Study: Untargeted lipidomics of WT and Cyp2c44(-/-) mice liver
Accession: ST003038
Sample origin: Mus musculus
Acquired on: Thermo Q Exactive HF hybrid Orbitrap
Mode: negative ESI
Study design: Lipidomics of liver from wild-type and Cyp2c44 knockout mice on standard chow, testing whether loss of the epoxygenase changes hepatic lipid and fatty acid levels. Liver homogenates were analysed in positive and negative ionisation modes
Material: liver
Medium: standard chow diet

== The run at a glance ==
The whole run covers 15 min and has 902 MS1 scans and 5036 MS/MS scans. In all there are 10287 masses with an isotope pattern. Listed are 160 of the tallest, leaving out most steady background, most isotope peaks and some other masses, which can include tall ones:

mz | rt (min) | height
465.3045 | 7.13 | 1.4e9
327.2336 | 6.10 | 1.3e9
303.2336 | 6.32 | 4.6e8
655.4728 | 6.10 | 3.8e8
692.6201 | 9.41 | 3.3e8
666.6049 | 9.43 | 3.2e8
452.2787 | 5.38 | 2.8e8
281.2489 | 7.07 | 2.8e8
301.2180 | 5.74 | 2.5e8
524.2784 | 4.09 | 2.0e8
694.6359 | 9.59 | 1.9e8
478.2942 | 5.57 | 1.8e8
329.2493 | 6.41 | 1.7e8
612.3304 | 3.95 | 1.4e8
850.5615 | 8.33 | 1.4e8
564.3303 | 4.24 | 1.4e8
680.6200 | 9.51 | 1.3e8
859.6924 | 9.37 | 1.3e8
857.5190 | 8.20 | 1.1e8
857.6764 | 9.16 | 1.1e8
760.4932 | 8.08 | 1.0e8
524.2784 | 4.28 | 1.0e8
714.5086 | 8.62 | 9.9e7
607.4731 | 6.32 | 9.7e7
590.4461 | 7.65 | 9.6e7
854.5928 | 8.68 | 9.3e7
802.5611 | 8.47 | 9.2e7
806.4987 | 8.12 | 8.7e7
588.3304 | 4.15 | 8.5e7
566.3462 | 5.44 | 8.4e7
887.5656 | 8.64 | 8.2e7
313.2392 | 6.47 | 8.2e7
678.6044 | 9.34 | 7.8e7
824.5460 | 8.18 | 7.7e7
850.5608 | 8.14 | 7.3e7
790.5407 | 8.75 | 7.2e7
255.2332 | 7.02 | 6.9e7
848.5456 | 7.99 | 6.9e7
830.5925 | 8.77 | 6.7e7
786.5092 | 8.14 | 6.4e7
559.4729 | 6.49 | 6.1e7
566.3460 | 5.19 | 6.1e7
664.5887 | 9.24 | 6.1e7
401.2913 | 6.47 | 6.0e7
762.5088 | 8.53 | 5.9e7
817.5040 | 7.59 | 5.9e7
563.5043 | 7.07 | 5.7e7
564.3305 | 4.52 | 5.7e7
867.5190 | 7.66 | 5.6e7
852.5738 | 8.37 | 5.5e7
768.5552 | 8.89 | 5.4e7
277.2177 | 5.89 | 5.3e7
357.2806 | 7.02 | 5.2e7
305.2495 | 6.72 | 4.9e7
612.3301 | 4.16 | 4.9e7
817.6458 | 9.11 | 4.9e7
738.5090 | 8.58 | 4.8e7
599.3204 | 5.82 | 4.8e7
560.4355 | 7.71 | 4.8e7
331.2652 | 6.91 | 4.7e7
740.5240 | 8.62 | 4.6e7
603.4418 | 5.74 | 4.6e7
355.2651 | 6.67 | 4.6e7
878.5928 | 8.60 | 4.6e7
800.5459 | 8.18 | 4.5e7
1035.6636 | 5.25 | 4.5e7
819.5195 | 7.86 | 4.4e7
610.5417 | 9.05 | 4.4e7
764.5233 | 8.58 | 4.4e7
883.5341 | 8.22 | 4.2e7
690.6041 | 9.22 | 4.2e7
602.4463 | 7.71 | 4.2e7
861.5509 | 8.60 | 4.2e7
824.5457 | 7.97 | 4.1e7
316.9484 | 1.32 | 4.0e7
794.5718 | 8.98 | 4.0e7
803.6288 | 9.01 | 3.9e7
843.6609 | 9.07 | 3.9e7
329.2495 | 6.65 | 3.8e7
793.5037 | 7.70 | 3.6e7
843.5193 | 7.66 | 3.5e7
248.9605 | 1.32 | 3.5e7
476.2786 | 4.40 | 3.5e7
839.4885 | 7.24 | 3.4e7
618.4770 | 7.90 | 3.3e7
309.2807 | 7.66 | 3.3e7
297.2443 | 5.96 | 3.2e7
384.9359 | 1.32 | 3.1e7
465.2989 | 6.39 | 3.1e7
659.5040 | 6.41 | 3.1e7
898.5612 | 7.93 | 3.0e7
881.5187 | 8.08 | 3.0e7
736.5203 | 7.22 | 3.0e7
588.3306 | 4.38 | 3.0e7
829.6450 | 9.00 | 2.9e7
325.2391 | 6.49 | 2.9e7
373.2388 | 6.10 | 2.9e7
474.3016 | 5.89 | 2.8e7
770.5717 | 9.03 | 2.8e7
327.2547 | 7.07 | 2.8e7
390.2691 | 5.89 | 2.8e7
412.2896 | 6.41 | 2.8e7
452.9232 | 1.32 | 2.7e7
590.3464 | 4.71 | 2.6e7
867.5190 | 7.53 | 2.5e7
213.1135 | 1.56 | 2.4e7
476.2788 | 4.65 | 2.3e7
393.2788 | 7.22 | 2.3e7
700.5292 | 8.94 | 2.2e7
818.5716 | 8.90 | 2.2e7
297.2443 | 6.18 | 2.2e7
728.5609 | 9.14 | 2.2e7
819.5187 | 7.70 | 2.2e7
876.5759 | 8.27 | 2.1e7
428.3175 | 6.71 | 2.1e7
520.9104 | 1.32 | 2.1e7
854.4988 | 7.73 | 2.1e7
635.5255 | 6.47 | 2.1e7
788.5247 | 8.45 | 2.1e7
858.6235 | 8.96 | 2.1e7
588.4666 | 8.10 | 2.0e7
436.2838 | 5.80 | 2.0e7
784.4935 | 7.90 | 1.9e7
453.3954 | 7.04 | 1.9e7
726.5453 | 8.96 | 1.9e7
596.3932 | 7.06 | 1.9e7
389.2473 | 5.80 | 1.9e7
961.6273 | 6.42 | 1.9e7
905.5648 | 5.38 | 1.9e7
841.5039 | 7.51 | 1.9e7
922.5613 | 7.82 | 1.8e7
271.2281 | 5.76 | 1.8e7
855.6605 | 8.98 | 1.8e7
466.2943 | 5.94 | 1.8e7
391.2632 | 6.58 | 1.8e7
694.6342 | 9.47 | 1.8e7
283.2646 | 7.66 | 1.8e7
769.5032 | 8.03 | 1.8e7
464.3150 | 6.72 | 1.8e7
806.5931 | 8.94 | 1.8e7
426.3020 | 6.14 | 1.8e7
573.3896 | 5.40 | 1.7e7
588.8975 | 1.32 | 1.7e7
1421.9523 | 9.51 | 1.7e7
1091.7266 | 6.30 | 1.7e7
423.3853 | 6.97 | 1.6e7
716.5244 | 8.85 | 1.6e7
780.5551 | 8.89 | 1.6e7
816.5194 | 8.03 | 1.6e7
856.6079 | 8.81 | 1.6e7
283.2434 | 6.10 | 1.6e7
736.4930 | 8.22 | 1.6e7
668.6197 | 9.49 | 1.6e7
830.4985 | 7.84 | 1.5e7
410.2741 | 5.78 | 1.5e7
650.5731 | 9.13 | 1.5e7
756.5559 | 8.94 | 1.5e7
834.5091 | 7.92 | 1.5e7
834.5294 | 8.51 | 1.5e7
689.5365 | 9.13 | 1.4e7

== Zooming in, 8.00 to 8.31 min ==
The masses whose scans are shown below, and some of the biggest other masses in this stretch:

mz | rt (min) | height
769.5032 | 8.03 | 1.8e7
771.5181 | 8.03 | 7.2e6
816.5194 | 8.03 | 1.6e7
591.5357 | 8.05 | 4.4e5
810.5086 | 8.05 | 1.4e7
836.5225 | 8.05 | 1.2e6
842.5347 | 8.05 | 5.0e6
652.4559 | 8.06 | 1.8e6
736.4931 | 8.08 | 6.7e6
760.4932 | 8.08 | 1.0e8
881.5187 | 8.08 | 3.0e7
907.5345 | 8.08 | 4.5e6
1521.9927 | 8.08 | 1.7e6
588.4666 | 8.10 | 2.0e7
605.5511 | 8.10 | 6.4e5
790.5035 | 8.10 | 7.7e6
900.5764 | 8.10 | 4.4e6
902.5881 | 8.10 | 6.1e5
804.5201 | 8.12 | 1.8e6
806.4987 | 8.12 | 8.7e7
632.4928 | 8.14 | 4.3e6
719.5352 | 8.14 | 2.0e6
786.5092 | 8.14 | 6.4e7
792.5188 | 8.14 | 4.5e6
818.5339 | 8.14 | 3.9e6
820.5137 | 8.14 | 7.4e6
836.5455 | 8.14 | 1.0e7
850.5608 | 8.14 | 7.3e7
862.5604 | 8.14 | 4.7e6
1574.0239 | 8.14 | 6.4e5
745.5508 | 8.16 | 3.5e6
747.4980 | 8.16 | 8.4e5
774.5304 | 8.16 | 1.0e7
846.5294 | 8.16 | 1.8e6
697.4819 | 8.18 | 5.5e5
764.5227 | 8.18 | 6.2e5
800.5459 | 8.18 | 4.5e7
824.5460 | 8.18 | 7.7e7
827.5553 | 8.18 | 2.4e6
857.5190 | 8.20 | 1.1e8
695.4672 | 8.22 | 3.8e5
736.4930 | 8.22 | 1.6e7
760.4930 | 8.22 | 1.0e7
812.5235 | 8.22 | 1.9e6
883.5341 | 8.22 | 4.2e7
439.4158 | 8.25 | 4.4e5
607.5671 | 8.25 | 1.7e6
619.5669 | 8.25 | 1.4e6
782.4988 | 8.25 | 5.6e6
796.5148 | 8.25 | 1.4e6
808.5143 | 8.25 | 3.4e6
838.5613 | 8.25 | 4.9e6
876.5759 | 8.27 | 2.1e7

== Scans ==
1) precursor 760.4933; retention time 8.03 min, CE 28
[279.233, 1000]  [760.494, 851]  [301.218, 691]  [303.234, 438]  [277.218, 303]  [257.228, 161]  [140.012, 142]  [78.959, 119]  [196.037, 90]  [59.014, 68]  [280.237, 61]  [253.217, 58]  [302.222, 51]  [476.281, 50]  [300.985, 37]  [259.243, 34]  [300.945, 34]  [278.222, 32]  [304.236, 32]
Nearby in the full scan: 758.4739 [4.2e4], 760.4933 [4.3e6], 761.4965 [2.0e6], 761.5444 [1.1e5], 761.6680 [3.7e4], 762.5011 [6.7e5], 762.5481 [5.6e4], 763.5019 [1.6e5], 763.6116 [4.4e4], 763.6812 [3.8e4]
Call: Level 3: PE 38:7 | C43H72NO8P | [M-H]-.
Annotated peaks:
- m/z 760.494 C43H71NO8P- precursor
- m/z 476.281 C23H43NO7P-
- m/z 303.234 C20H31O2-
- m/z 301.218 C20H29O2-
- m/z 279.233 C18H31O2-
- m/z 277.218 C18H29O2-
- m/z 257.228 C19H29-
- m/z 253.217 C16H29O2-
- m/z 140.012 C2H7NO4P-
- m/z 78.959 O3P-
- m/z 59.014 C2H3O2-

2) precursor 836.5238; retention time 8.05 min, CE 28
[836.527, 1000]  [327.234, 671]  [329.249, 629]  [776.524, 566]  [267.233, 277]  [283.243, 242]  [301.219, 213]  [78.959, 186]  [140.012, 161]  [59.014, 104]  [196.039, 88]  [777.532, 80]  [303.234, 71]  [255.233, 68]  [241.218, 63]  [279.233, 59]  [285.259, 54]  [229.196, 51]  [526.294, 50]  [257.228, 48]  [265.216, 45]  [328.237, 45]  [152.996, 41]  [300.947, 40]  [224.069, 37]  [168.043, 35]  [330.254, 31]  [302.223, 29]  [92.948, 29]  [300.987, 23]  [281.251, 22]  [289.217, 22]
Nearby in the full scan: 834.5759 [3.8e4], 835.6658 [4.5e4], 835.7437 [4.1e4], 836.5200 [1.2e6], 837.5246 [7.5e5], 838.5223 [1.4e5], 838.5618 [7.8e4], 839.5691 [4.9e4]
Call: Level 3: PE 22:5_22:6 | C49H76NO8P | [M-H]-. Double-bond positions are not determined.
Annotated peaks:
- m/z 836.527 C49H75NO8P- precursor
- m/z 526.294 C27H45NO7P-
- m/z 329.249 C22H33O2-
- m/z 327.234 C22H31O2-
- m/z 303.234 C20H31O2-
- m/z 301.219 C20H29O2-
- m/z 285.259 C21H33-
- m/z 283.243 C21H31-
- m/z 279.233 C18H31O2-
- m/z 267.233 C17H31O2-
- m/z 257.228 C19H29-
- m/z 255.233 C16H31O2-
- m/z 241.218 C15H29O2-
- m/z 229.196 C17H25-
- m/z 224.069 C7H15NO5P-
- m/z 196.039 C5H11NO5P-
- m/z 168.043 C4H11NO4P-
- m/z 152.996 C3H6O5P-
- m/z 140.012 C2H7NO4P-
- m/z 78.959 O3P-
- m/z 59.014 C2H3O2-

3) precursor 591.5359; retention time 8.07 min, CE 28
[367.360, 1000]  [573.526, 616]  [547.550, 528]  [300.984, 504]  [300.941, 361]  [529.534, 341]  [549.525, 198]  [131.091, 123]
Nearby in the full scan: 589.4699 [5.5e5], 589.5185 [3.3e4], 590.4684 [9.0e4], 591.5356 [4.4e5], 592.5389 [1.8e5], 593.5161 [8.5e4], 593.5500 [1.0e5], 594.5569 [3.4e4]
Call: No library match. Formula: undetermined. Losses from the precursor: H2O to 573.526, C2H2O to 549.525.

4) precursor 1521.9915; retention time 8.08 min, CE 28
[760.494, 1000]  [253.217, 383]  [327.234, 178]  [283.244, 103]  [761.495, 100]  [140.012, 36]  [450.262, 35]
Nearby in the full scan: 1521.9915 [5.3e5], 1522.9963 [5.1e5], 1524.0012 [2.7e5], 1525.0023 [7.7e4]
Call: Elutes with scan 1, and the two masses fit one molecule, C43H72NO8P, as [M-H]- there and [2M-H]- here. So this ion is probably C86H143N2O16P2-.

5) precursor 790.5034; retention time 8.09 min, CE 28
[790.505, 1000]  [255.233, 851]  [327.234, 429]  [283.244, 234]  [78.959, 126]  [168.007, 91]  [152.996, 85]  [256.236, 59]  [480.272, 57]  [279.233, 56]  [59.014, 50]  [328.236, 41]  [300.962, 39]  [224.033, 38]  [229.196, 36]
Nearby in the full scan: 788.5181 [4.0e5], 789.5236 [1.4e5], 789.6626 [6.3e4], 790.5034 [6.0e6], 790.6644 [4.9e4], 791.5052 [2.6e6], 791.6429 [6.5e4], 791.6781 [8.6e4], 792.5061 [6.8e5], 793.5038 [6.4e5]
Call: Likely formula C44H74NO9P ([M-H]-, ion C44H73NO9P-). (p = 0.84). Likely class: Glycerophospholipids.
Ranked candidates for C44H74NO9P [M-H]-:
- CCC=CCC=CCC=CCC=CCC=CCC=CCCC(=O)OC(COC(=O)CCCCCCCCCCCCCCC)COP(=O)(O)OCCNC=O (in silico) 0.09
- CCC=CCC=CCC=CCC=CCC=CCC=CCCC(=O)OCC(COP(=O)(O)OCCNC(=O)CCCCCCCCCCCCC)OC(=O)CC 0.03
- other 0.88
Annotated peaks:
- m/z 790.505 C44H73NO9P- precursor
- m/z 480.272 C22H43NO8P-
- m/z 327.234 C22H31O2-
- m/z 283.244 C21H31-
- m/z 279.233 C18H31O2-
- m/z 255.233 C16H31O2-
- m/z 229.196 C17H25-
- m/z 224.033 C6H11NO6P-
- m/z 168.007 C3H7NO5P-
- m/z 152.996 C3H6O5P-
- m/z 78.959 O3P-
- m/z 59.014 C2H3O2-

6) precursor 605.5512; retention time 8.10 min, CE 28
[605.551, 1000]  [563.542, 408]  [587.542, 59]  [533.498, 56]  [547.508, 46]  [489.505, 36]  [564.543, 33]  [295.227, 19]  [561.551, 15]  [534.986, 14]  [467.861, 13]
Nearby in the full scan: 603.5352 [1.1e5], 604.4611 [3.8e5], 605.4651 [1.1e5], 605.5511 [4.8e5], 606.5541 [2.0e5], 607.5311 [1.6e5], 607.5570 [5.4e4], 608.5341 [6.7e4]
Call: Best ion formula, uncertain: C39H73O4-. A better scan would help confirm this. (p = 0.78).
Annotated peaks:
- m/z 605.551 C39H73O4- precursor
- m/z 587.542 C39H71O3- (loss of H2O)
- m/z 563.542 C37H71O3- (loss of C2H2O)
- m/z 547.508 C36H67O3- (loss of C3H6O)
- m/z 489.505 C34H65O-

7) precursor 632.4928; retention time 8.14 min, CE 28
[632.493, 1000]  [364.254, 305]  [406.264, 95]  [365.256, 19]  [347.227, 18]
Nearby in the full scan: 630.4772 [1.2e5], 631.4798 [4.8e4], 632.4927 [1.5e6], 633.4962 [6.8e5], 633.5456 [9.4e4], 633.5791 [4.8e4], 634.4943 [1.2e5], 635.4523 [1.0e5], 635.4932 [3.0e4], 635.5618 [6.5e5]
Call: Likely formula C35H71NO6S ([M-H]-, ion C35H70NO6S-). (p = 0.83). Likely class: Fatty Acyls.
Ranked candidates for C35H71NO6S [M-H]-:
- CC(C)CCCCCCCCCCCCC(O)C(CS(=O)(=O)O)NC(=O)CC(O)CCCCCCCCCCCC(C)C (in silico) 0.19
- other 0.81
Annotated peaks:
- m/z 632.493 C35H70NO6S- precursor
- m/z 406.264 C20H40NO5S-
- m/z 364.254 C18H38NO4S-
- m/z 347.227 C18H35O4S-

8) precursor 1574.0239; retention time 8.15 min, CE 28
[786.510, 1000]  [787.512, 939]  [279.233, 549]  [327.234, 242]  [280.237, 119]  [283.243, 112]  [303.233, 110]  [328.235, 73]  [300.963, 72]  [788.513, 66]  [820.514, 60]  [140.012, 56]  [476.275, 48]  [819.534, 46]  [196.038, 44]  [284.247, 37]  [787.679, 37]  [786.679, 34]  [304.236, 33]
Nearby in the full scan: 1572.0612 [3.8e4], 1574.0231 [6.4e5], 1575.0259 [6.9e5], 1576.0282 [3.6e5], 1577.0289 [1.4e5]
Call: Ion formula C90H147N2O16P2-; adduct and structure open. This ion alone may not settle the call. Much of the strong signal is not assigned to this ion.

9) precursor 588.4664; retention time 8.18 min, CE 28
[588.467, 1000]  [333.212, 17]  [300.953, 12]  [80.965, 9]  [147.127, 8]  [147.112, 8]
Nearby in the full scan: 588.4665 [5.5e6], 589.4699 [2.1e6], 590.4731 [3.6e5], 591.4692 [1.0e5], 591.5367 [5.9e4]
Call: Likely formula C33H67NO5S ([M-H]-, ion C33H66NO5S-). (p = 0.77). Likely class: Fatty Acyls.
Ranked candidates for C33H67NO5S [M-H]-:
- 2-(hexadecanoylamino)-3-hydroxyheptadecane-1-sulfonic acid, CCCCCCCCCCCCCCCC(=O)NC(CS(=O)(=O)O)C(O)CCCCCCCCCCCCCC 0.15
- other 0.85
Annotated peaks:
- m/z 588.467 C33H66NO5S- precursor
- m/z 333.212 C17H33O4S-
- m/z 80.965 HO3S-

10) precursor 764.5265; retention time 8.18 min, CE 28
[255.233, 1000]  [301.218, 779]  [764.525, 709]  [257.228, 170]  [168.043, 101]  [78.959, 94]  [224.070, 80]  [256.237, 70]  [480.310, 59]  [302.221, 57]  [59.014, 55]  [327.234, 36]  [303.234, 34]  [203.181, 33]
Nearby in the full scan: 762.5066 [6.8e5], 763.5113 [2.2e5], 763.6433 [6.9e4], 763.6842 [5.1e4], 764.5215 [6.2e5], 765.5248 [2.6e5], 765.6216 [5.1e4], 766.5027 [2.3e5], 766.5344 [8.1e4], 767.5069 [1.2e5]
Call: [M-H]- of C43H76NO8P; a weak lead is CCC=CCC=CCC=CCC=CCC=CCCCC(=O)OCC(COP(=O)(O)OCCN(C)C)OC(=O)CCCCCCCCCCCCCCC or something close to it. (p = 0.53). Likely class: Glycerophospholipids.
Ranked candidates for C43H76NO8P [M-H]-:
- CCC=CCC=CCC=CCC=CCC=CCCCC(=O)OC(COC(=O)CCCCCCCCCCCCCCC)COP(=O)(O)OCCN(C)C 0.18
- CCC=CCC=CCC=CCC=CCC=CCCCC(=O)OCC(COP(=O)(O)OCCN(C)C)OC(=O)CCCCCCCCCCCCCCC 0.18
- CCC=CCC=CCC=CCC=CCCCCC(=O)OCC(COP(=O)(O)OCCN(C)C)OC(=O)CCCCCCCC=CCCCCCCCC 0.03
- other 0.61
Annotated peaks:
- m/z 764.525 C43H75NO8P- precursor
- m/z 480.310 C23H47NO7P-
- m/z 301.218 C20H29O2-
- m/z 257.228 C19H29-
- m/z 255.233 C16H31O2-
- m/z 224.070 C7H15NO5P-
- m/z 168.043 C4H11NO4P-
- m/z 78.959 O3P-
- m/z 59.014 C2H3O2-

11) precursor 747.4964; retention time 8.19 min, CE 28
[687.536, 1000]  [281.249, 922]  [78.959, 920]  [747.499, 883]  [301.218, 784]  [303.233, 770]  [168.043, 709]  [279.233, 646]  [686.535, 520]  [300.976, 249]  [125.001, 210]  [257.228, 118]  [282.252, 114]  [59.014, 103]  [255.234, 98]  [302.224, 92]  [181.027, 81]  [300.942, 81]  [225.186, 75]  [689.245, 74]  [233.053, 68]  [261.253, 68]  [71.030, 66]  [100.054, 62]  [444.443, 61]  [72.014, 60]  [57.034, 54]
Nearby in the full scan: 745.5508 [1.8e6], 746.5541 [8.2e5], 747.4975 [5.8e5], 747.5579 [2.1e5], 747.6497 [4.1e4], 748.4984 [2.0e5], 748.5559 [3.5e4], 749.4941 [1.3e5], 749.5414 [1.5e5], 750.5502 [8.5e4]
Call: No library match. Formula: undetermined. Low-mass fragments fit 59.014 C2H3O2-, 57.034 C3H5O-.

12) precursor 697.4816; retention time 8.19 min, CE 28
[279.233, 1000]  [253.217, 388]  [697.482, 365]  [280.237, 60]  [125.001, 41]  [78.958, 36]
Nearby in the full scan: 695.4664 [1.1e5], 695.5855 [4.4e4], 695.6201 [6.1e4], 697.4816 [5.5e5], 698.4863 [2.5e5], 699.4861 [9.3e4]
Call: Likely formula C39H71O8P ([M-H]-, ion C39H70O8P-). (p = 0.74). Likely class: Glycerophospholipids.
Annotated peaks:
- m/z 697.482 C39H70O8P- precursor
- m/z 279.233 C18H31O2-
- m/z 253.217 C16H29O2-
- m/z 125.001 C2H6O4P-

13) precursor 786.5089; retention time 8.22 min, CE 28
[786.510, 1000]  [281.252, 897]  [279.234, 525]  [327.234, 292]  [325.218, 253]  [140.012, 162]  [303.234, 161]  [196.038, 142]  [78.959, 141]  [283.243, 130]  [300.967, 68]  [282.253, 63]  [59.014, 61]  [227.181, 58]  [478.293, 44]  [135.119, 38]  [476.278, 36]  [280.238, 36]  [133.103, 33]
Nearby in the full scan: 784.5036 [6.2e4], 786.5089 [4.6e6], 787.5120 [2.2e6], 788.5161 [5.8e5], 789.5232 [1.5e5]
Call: PE 40:8, C45H74NO8P, [M-H]-; phosphatidylethanolamine by its class-specific fragments. Sum composition; the individual chains are not resolved.
Annotated peaks:
- m/z 786.510 C45H73NO8P- precursor
- m/z 478.293 C23H45NO7P-
- m/z 476.278 C23H43NO7P-
- m/z 327.234 C22H31O2-
- m/z 325.218 C22H29O2-
- m/z 303.234 C20H31O2-
- m/z 283.243 C21H31-
- m/z 279.234 C18H31O2-
- m/z 227.181 C17H23-
- m/z 196.038 C5H11NO5P-
- m/z 140.012 C2H7NO4P-
- m/z 135.119 C10H15-
- m/z 78.959 O3P-
- m/z 59.014 C2H3O2-

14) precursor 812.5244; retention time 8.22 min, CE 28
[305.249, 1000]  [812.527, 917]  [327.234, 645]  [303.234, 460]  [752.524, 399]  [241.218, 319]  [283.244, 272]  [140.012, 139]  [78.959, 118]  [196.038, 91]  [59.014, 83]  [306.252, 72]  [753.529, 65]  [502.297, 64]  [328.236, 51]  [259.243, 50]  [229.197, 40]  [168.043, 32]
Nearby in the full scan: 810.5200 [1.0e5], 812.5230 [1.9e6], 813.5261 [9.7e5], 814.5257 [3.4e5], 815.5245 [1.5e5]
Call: Fragments are those of a phosphatidylethanolamine. Mass fits PE 20:3_22:6, C47H76NO8P, as [M-H]-. Chain lengths come from the fragments; sn-positions and double-bond positions are open.
Annotated peaks:
- m/z 812.527 C47H75NO8P- precursor
- m/z 502.297 C32H40NO4-
- m/z 327.234 C22H31O2-
- m/z 305.249 C20H33O2-
- m/z 303.234 C20H31O2-
- m/z 283.244 C21H31-
- m/z 259.243 C19H31-
- m/z 241.218 C15H29O2-
- m/z 229.197 C17H25-
- m/z 196.038 C5H11NO5P-
- m/z 140.012 C2H7NO4P-
- m/z 78.959 O3P-
- m/z 59.014 C2H3O2-

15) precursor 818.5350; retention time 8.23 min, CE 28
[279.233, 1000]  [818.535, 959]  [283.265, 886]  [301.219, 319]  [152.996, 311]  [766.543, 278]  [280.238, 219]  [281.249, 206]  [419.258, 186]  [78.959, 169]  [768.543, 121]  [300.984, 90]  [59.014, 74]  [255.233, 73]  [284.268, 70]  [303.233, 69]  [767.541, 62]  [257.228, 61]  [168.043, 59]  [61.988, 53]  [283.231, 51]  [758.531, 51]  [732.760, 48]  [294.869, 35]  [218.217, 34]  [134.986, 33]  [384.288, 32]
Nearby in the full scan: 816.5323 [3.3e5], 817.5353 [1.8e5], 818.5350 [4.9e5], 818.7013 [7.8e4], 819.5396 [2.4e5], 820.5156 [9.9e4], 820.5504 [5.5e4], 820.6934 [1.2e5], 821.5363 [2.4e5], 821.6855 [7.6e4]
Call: Ion formula C46H77NO9P-; adduct and structure open. This ion alone may not settle the call. (p = 0.98).
Annotated peaks:
- m/z 818.535 C46H77NO9P- precursor
- m/z 303.233 C20H31O2-
- m/z 301.219 C20H29O2-
- m/z 283.265 C18H35O2-
- m/z 281.249 C18H33O2-
- m/z 279.233 C18H31O2-
- m/z 257.228 C19H29-
- m/z 255.233 C16H31O2-
- m/z 168.043 C4H11NO4P-
- m/z 152.996 C3H6O5P-
- m/z 78.959 O3P-
- m/z 59.014 C2H3O2-

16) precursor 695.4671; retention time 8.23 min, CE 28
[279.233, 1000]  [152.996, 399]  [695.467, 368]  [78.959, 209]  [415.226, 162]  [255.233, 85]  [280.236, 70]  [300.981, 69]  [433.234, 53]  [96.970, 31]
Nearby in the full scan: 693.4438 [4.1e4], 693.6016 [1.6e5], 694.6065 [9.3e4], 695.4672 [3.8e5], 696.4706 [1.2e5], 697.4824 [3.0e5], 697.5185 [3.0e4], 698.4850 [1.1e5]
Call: Fragments are those of a phosphatidic acid. Mass fits PA 18:2_18:2, C39H69O8P, as [M-H]-. Chain lengths come from the fragments; sn-positions and double-bond positions are open.
Annotated peaks:
- m/z 695.467 C39H68O8P- precursor
- m/z 415.226 C21H36O6P-
- m/z 279.233 C18H31O2-
- m/z 255.233 C16H31O2-
- m/z 152.996 C3H6O5P-
- m/z 78.959 O3P-

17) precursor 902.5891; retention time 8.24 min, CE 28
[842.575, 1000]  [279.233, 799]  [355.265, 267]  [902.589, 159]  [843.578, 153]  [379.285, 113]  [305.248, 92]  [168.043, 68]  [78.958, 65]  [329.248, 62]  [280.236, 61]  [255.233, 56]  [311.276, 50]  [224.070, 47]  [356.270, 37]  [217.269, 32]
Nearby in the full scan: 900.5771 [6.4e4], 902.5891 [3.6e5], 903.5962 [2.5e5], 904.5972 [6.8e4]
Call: PC 18:2_24:6, C50H84NO8P, [M+HCOO]-; phosphatidylcholine by its class-specific fragments. Chain lengths come from the fragments; sn-positions and double-bond positions are open.
Annotated peaks:
- m/z 902.589 C51H85NO10P- precursor
- m/z 842.575 C49H81NO8P- (loss of C2H4O2)
- m/z 379.285 C23H39O4-
- m/z 355.265 C24H35O2-
- m/z 329.248 C22H33O2-
- m/z 311.276 C23H35-
- m/z 305.248 C20H33O2-
- m/z 279.233 C18H31O2-
- m/z 255.233 C16H31O2-
- m/z 224.070 C7H15NO5P-
- m/z 168.043 C4H11NO4P-
- m/z 78.958 O3P-

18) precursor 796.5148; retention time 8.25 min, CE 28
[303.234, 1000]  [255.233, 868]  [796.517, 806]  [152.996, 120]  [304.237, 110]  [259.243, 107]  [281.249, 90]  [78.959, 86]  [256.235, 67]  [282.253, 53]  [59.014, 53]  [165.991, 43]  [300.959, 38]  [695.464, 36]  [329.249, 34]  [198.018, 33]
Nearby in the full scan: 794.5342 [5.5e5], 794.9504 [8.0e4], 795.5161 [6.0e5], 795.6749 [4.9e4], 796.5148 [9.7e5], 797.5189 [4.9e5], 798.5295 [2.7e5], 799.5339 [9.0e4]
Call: Probably PS 37:4, C43H76NO10P, as [M-H]-. (p = 0.89).
Annotated peaks:
- m/z 796.517 C43H75NO10P- precursor
- m/z 303.234 C20H31O2-
- m/z 281.249 C18H33O2-
- m/z 259.243 C19H31-
- m/z 255.233 C16H31O2-
- m/z 165.991 C3H5NO5P-
- m/z 152.996 C3H6O5P-
- m/z 78.959 O3P-
- m/z 59.014 C2H3O2-

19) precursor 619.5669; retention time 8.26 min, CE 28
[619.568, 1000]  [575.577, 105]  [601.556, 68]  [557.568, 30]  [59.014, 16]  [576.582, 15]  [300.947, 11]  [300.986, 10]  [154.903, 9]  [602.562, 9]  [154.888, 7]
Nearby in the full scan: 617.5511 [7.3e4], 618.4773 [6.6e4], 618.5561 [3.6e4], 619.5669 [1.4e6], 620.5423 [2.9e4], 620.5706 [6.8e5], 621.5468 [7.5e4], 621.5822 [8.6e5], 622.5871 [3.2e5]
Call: Likely formula C40H76O4 ([M-H]-, ion C40H75O4-). (p = 0.78). Likely class: Fatty Acyls.
Annotated peaks:
- m/z 619.568 C40H75O4- precursor
- m/z 601.556 C40H73O3- (loss of H2O)
- m/z 575.577 C39H75O2- (loss of CO2)
- m/z 557.568 C39H73O- (loss of CH2O3)
- m/z 59.014 C2H3O2-

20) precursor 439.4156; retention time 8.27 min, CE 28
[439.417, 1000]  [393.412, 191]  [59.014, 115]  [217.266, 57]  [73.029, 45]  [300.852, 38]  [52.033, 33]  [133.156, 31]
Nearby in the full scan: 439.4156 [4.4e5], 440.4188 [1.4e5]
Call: Ion formula C28H55O3-; adduct and structure open. A better scan would help confirm this. (p = 0.94).
Annotated peaks:
- m/z 439.417 C28H55O3- precursor
- m/z 393.412 C27H53O- (loss of CH2O2)
- m/z 73.029 C3H5O2-
- m/z 59.014 C2H3O2-

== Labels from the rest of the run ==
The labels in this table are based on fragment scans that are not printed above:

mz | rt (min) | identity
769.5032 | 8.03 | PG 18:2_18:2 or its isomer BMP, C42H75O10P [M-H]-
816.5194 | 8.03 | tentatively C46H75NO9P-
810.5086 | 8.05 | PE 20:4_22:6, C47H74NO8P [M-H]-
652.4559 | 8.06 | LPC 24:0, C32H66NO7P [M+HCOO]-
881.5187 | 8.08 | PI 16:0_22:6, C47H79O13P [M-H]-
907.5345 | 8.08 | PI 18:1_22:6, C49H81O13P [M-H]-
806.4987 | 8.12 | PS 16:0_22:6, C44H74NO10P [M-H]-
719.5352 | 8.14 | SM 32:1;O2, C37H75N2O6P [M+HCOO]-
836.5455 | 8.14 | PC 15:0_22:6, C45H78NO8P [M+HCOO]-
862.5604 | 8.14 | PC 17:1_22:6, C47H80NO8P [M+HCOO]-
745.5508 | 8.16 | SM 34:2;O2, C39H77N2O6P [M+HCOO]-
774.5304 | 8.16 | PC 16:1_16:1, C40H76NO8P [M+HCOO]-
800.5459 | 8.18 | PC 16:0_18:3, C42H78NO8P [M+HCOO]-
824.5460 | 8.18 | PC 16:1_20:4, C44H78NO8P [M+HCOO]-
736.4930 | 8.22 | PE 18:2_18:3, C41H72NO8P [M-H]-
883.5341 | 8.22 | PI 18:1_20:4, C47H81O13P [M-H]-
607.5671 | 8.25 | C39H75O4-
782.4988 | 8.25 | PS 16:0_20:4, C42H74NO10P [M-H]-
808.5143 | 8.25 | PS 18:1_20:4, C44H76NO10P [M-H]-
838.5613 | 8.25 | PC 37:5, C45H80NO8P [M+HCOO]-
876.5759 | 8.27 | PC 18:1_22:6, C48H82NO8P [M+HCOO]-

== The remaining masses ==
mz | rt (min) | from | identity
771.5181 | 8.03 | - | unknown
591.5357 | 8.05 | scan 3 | unknown
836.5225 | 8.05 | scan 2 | PE 22:5_22:6, C49H76NO8P [M-H]-
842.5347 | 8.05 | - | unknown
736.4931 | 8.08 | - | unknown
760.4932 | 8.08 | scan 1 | PE 38:7, C43H72NO8P [M-H]-
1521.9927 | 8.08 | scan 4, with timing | probably [2M-H]- of the molecule that gives 760.4932 (PE 38:7)
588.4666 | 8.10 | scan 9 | probably C33H67NO5S [M-H]-
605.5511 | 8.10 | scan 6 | tentatively C39H73O4-
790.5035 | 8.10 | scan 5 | probably C44H74NO9P [M-H]-
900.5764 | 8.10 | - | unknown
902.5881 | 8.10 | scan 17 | PC 18:2_24:6, C50H84NO8P [M+HCOO]-
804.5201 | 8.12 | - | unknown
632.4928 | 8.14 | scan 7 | probably C35H71NO6S [M-H]-
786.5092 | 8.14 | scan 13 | PE 40:8, C45H74NO8P [M-H]-
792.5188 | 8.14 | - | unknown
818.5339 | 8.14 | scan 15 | probably C46H77NO9P-
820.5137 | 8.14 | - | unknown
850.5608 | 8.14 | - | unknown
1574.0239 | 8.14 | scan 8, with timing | probably [2M-H]- of the molecule that gives 786.5092 (PE 40:8)
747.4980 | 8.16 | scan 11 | unknown
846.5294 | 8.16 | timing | probably [M-H+HCOONa]- of the molecule that gives 824.5460 (PC 16:1_20:4)
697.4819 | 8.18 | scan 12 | probably C39H71O8P [M-H]-
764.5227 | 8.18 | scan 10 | tentatively CCC=CCC=CCC=CCC=CCC=CCCCC(=O)OCC(COP(=O)(O)OCCN(C)C)OC(=O)CCCCCCCCCCCCCCC or an isomer, C43H76NO8P [M-H]-
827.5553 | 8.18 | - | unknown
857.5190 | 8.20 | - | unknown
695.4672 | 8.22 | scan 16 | PA 18:2_18:2, C39H69O8P [M-H]-
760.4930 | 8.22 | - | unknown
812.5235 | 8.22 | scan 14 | PE 20:3_22:6, C47H76NO8P [M-H]-
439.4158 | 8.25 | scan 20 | probably C28H55O3-
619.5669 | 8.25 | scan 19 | probably C40H76O4 [M-H]-
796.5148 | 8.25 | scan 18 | likely PS 37:4, C43H76NO10P [M-H]-

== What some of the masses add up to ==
- At 8.08 min, 2 masses probably come from one molecule, PE 38:7 (C43H72NO8P): 760.4932 [M-H]- and 1521.9927 [2M-H]-.
- At 8.14 min, 2 masses probably come from one molecule, PE 40:8 (C45H74NO8P): 786.5092 [M-H]- and 1574.0239 [2M-H]-.
- At 8.18 min, 2 masses probably come from one molecule, PC 16:1_20:4 (C44H78NO8P): 824.5460 [M+HCOO]- and 846.5294 [M-H+HCOONa]-.